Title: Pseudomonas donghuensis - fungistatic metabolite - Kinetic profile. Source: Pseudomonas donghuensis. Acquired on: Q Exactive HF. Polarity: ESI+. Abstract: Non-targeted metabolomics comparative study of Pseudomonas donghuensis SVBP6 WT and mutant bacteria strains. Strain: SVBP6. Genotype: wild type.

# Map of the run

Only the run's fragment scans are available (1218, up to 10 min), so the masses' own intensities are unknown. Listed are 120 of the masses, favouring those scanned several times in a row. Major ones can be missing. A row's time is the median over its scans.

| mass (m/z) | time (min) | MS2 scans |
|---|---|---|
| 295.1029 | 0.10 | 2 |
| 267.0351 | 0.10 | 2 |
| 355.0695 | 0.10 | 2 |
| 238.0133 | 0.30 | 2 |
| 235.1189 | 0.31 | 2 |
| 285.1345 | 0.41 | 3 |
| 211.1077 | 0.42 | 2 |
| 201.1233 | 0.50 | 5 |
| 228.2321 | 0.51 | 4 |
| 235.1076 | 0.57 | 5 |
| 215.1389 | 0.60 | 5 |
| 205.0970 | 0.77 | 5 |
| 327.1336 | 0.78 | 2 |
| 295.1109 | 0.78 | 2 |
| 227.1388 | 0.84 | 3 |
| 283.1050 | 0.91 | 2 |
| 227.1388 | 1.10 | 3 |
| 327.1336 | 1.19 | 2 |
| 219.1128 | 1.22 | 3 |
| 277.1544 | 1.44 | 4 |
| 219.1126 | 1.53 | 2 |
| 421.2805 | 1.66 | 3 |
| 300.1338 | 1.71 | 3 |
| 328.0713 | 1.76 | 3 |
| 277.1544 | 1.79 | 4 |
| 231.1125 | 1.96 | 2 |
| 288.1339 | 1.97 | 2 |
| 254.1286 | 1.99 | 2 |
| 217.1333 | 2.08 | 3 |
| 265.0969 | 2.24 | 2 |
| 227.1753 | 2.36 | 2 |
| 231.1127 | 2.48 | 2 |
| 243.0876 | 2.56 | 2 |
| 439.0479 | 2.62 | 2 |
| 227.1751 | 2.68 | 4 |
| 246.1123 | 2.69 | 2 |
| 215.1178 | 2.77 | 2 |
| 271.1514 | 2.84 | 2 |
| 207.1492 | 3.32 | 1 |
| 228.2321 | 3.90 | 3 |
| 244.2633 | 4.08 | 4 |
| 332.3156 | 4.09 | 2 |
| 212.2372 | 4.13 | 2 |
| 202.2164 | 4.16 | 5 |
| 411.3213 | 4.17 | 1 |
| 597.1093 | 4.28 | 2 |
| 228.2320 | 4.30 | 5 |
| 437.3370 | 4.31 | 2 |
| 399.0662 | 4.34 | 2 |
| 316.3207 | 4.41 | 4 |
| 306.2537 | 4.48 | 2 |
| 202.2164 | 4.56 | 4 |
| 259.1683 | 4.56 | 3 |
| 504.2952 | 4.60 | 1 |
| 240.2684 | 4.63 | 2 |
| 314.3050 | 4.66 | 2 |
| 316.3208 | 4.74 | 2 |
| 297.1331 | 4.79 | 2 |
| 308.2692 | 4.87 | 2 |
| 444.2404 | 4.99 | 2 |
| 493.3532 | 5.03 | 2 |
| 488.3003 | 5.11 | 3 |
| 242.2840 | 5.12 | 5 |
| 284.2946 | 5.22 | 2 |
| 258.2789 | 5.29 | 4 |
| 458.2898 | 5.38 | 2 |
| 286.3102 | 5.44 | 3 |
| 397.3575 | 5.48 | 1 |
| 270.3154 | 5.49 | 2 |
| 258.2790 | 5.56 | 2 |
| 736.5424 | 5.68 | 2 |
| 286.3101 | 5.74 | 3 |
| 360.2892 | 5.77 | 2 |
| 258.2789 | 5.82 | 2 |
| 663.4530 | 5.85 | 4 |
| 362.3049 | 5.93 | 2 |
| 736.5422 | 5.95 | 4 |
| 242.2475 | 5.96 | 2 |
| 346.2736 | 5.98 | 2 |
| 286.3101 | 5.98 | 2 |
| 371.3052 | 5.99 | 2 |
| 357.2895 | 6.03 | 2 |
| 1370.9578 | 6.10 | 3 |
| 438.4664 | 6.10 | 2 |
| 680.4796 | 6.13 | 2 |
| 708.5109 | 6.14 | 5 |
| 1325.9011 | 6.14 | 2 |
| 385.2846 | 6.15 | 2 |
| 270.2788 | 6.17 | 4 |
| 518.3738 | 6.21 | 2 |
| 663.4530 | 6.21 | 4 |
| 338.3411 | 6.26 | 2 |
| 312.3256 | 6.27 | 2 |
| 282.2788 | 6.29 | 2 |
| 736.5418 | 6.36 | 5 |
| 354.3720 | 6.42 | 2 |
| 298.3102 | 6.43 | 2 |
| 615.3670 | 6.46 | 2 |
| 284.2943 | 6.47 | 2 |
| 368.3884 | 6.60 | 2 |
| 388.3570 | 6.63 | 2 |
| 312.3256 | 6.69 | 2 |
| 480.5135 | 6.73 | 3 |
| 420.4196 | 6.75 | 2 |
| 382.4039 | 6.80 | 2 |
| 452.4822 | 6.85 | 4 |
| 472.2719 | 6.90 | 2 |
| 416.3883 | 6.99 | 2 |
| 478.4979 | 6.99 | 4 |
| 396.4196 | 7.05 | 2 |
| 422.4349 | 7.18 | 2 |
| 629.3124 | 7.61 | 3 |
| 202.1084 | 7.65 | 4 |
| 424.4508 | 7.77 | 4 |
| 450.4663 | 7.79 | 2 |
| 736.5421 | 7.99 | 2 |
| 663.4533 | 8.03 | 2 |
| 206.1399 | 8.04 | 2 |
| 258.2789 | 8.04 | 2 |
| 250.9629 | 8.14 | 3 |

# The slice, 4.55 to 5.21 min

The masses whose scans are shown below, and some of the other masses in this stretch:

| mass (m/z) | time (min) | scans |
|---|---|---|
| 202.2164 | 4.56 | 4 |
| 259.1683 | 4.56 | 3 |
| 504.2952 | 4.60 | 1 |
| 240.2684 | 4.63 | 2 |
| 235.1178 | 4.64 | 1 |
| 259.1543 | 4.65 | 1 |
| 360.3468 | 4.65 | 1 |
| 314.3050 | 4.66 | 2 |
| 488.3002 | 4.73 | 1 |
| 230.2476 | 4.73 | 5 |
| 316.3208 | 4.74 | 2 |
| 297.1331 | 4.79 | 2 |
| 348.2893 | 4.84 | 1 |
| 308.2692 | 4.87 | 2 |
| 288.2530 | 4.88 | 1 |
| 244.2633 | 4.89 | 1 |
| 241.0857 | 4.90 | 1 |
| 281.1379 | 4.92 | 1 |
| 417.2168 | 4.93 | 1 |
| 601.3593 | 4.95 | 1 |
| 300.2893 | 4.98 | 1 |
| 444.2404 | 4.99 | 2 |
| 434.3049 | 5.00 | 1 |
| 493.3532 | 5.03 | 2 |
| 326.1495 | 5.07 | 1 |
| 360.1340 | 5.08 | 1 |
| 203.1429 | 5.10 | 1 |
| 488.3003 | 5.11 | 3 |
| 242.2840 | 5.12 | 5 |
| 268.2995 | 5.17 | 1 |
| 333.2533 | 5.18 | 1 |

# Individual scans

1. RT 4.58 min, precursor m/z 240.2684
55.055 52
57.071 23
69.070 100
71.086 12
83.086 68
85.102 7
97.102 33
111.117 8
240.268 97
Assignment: Ion formula C16H34N+; adduct and structure open.
Peak assignments: 55.055: C4H7+; 57.071: C4H9+; 69.070: C5H9+; 71.086: C5H11+; 83.086: C6H11+; 85.102: C6H13+; 97.102: C7H13+; 111.117: C8H15+; 240.268: C16H34N+ (precursor)

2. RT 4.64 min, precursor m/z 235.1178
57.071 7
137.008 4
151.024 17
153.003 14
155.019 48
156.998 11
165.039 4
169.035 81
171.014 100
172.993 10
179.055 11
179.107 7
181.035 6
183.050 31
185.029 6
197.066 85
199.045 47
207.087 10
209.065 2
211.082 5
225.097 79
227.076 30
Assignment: Neutral losses: C2H4 to 207.087, C4H8 to 179.055. Formula: undetermined. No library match.

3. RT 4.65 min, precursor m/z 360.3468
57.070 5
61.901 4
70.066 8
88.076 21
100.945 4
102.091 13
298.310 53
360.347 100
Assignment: Likely formula C21H45NO3 ([M+H]+, ion C21H46NO3+). Class: Organonitrogen compounds.
Peak assignments: 57.070: C4H9+; 70.066: C4H8N+; 88.076: C4H10NO+; 102.091: C5H12NO+; 298.310: C19H40NO+ loss of C2H6O2; 360.347: C21H46NO3+ (precursor)
Possible structures for C21H45NO3 [M+H]+ (probability): CCCCCCCCCCCCCCCN(CCO)CCOCCO (in silico) (22%); other (78%)

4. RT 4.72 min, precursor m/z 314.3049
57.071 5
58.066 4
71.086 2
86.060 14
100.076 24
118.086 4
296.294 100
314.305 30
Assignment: Likely formula C19H39NO2 ([M+H]+, ion C19H40NO2+).
Peak assignments: 57.071: C4H9+; 86.060: C4H8NO+; 100.076: C5H10NO+; 296.294: C19H38NO+ loss of H2O; 314.305: C19H40NO2+ (precursor)

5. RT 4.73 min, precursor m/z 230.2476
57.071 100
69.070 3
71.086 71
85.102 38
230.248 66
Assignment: Ion formula C14H32NO+; adduct and structure open.
Peak assignments: 57.071: C4H9+; 71.086: C5H11+; 85.102: C6H13+; 230.248: C14H32NO+ (precursor)

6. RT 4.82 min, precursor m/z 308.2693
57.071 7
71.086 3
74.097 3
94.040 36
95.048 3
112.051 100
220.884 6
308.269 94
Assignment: Likely formula C18H33N3O ([M+H]+, ion C18H34N3O+).
Peak assignments: 57.071: C4H9+; 94.040: C4H4N3+; 112.051: C4H6N3O+; 308.269: C18H34N3O+ (precursor)
Possible structures for C18H33N3O [M+H]+ (probability): CCCCCCCCCCCCCCn1ccnc1C=NO (in silico) (15%); other (85%)

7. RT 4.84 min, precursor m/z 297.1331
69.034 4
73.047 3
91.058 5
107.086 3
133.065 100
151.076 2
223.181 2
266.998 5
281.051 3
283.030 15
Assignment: Likely formula C15H20O6 ([M+H]+, ion C15H21O6+). Class: Benzene and substituted derivatives.
Peak assignments: 133.065: C9H9O+

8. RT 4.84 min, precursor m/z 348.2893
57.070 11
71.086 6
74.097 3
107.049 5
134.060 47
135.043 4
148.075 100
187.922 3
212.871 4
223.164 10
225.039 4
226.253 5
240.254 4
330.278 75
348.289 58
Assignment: Ion formula C22H38NO2+; adduct and structure open. Class: Organooxygen compounds.
Peak assignments: 57.070: C4H9+; 71.086: C5H11+; 107.049: C7H7O+; 134.060: C8H8NO+; 148.075: C9H10NO+; 226.253: C15H32N+; 348.289: C22H38NO2+ (precursor)

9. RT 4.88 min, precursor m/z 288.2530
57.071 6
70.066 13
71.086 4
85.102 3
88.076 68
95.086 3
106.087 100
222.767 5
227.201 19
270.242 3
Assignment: C16H33NO3, seen as [M+H]+. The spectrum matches Lauryl diethanolamide, O=C(CCCCCCCCCCC)N(CCO)CCO (MSI level 2). The spectrum does not place double bonds or branches. Compound class: Fatty Acyls.
Peak assignments: 57.071: C4H9+; 70.066: C4H8N+; 71.086: C5H11+; 85.102: C6H13+; 88.076: C4H10NO+; 95.086: C7H11+; 106.087: C4H12NO2+; 227.201: C14H27O2+ loss of C2H7NO

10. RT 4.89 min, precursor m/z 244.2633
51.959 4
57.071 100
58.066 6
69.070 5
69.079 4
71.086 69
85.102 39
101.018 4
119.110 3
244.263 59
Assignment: Ion formula C15H34NO+; adduct and structure open.
Peak assignments: 57.071: C4H9+; 58.066: C3H8N+; 69.070: C5H9+; 71.086: C5H11+; 85.102: C6H13+; 244.263: C15H34NO+ (precursor)

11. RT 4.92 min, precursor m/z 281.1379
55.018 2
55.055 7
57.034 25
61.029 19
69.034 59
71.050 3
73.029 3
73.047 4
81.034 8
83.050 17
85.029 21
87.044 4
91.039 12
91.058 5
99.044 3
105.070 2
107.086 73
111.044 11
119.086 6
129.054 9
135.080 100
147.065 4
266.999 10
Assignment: Ion formula C15H21O5+; adduct and structure open.
Peak assignments: 55.055: C4H7+; 57.034: C3H5O+; 61.029: C2H5O2+; 69.034: C4H5O+; 81.034: C5H5O+; 83.050: C5H7O+; 85.029: C4H5O2+; 91.039: C3H7O3+; 107.086: C8H11+; 111.044: C6H7O2+; 119.086: C9H11+; 129.054: C6H9O3+; 135.080: C9H11O+; 147.065: C6H11O4+
Possible structures for C15H22O6 [M+H-H2O]+ (probability): Cc1ccc(C2OC(CO)C(O)C(C(O)CO)O2)cc1C (27%); Cc1ccc(C2OCC(O)C(C(O)C(O)CO)O2)cc1C (9%); Cc1ccc(C2OCC(O)C(C(O)C(O)CO)O2)c(C)c1 (7%); other (57%)

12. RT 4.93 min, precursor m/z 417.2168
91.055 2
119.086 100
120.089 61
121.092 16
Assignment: By mass alone: 119.086 C9H11+. Candidate ion formulas, none certain: C26H29N2O3+ 0.84. The first would be C26H28N2O3 as [M+H]+. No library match.

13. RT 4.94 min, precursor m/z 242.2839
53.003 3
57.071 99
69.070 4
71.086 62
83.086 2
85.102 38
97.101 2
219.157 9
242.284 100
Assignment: Ion formula C16H36N+; adduct and structure open. Class: Organonitrogen compounds.
Peak assignments: 57.071: C4H9+; 71.086: C5H11+; 85.102: C6H13+; 242.284: C16H36N+ (precursor)

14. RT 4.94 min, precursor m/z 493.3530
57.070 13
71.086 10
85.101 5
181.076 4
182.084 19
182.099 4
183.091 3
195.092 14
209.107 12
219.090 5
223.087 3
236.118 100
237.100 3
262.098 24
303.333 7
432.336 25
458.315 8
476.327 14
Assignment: Best ion formula, uncertain: C30H45N4O2+. A better scan would help confirm this.
Peak assignments: 57.070: C4H9+; 71.086: C5H11+; 85.101: C6H13+; 181.076: C12H9N2+; 182.084: C12H10N2+•; 195.092: C13H11N2+; 209.107: C14H13N2+; 236.118: C15H14N3+; 262.098: C16H12N3O+; 432.336: C29H42N3+ loss of CH3NO2; 476.327: C30H42N3O2+ loss of NH3

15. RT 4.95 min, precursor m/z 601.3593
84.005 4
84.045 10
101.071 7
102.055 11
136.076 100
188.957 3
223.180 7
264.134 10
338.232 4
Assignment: Best ion formula, uncertain: C32H49N4O7+.
Peak assignments: 84.045: C4H6NO+; 101.071: C4H9N2O+; 102.055: C4H8NO2+; 136.076: C8H10NO+; 223.180: C13H23N2O+; 264.134: C13H18N3O3+

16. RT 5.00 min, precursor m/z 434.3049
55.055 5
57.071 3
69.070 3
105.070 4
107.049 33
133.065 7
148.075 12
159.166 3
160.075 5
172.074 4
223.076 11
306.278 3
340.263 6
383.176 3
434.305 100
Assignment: Best ion formula, uncertain: C29H40NO2+.
Peak assignments: 55.055: C4H7+; 57.071: C4H9+; 69.070: C5H9+; 105.070: C8H9+; 107.049: C7H7O+; 133.065: C9H9O+; 148.075: C9H10NO+; 160.075: C10H10NO+; 223.076: C15H11O2+; 340.263: C23H34NO+ loss of C6H6O; 434.305: C29H40NO2+ (precursor)

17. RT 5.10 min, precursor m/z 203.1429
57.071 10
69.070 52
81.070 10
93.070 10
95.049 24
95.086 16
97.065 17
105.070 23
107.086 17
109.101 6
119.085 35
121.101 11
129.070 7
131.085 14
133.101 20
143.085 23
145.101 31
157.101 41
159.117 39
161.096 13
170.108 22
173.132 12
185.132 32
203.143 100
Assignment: Ion formula C14H19O+; adduct and structure open.
Peak assignments: 57.071: C4H9+; 69.070: C5H9+; 81.070: C6H9+; 93.070: C7H9+; 95.049: C6H7O+; 95.086: C7H11+; 97.065: C6H9O+; 105.070: C8H9+ loss of C6H10O; 107.086: C8H11+ loss of C6H8O; 109.101: C8H13+ loss of C6H6O; 119.085: C9H11+ loss of C5H8O; 121.101: C9H13+ loss of C5H6O; 129.070: C10H9+ loss of C4H10O; 131.085: C10H11+ loss of C4H8O; 133.101: C10H13+ loss of C4H6O; 143.085: C11H11+ loss of C3H8O; 145.101: C11H13+ loss of C3H6O; 157.101: C12H13+ loss of C2H6O; 159.117: C12H15+ loss of C2H4O; 161.096: C11H13O+ loss of C3H6; 170.108: C13H14+•; 173.132: C13H17+ loss of CH2O; 185.132: C14H17+ loss of H2O; 203.143: C14H19O+ (precursor)

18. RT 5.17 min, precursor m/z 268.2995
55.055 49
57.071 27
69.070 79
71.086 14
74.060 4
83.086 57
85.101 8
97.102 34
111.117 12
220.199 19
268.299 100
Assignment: Ion formula C18H38N+; adduct and structure open.
Peak assignments: 55.055: C4H7+; 57.071: C4H9+; 69.070: C5H9+; 71.086: C5H11+; 83.086: C6H11+; 85.101: C6H13+; 97.102: C7H13+; 111.117: C8H15+; 268.299: C18H38N+ (precursor)

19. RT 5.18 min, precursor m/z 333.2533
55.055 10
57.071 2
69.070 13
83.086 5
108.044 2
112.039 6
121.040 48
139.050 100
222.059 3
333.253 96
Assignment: Likely formula C20H32N2O2 ([M+H]+, ion C20H33N2O2+).
Peak assignments: 55.055: C4H7+; 69.070: C5H9+; 83.086: C6H11+; 112.039: C5H6NO2+; 121.040: C6H5N2O+; 139.050: C6H7N2O2+; 333.253: C20H33N2O2+ (precursor)

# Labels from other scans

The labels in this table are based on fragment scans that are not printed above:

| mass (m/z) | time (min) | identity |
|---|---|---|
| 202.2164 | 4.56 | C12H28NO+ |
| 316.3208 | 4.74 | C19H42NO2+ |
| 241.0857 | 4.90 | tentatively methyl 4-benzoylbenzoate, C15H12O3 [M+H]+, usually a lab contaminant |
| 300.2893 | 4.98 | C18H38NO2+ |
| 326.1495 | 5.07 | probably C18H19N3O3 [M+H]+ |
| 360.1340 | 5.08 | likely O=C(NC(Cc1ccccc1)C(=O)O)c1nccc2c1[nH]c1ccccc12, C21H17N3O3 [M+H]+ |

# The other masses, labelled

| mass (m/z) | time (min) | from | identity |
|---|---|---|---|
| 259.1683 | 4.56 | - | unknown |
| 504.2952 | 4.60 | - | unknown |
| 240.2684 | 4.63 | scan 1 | C16H34N+ |
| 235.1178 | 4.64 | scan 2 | unknown |
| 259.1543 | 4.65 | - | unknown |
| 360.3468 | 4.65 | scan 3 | probably C21H45NO3 [M+H]+ |
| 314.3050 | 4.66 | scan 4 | probably C19H39NO2 [M+H]+ |
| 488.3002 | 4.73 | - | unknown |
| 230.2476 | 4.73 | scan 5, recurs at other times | C14H32NO+ (perhaps background, or a peak's tail) |
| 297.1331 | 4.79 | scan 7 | probably C15H20O6 [M+H]+ |
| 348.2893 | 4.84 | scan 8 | C22H38NO2+ |
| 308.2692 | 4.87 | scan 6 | probably C18H33N3O [M+H]+ |
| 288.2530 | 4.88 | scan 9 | putatively Lauryl diethanolamide or an isomer, C16H33NO3 [M+H]+, usually a lab contaminant |
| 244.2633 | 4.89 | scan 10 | C15H34NO+ |
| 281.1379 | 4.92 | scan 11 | C15H21O5+ |
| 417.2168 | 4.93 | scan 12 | unknown |
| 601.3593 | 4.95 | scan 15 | tentatively C32H49N4O7+ |
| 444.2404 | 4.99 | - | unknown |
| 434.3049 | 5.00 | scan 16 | tentatively C29H40NO2+ |
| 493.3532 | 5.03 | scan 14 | tentatively C30H45N4O2+ |
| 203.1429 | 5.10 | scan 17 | C14H19O+ |
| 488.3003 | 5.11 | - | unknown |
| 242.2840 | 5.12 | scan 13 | C16H36N+ |
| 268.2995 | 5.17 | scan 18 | C18H38N+ |
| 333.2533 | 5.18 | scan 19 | probably C20H32N2O2 [M+H]+ |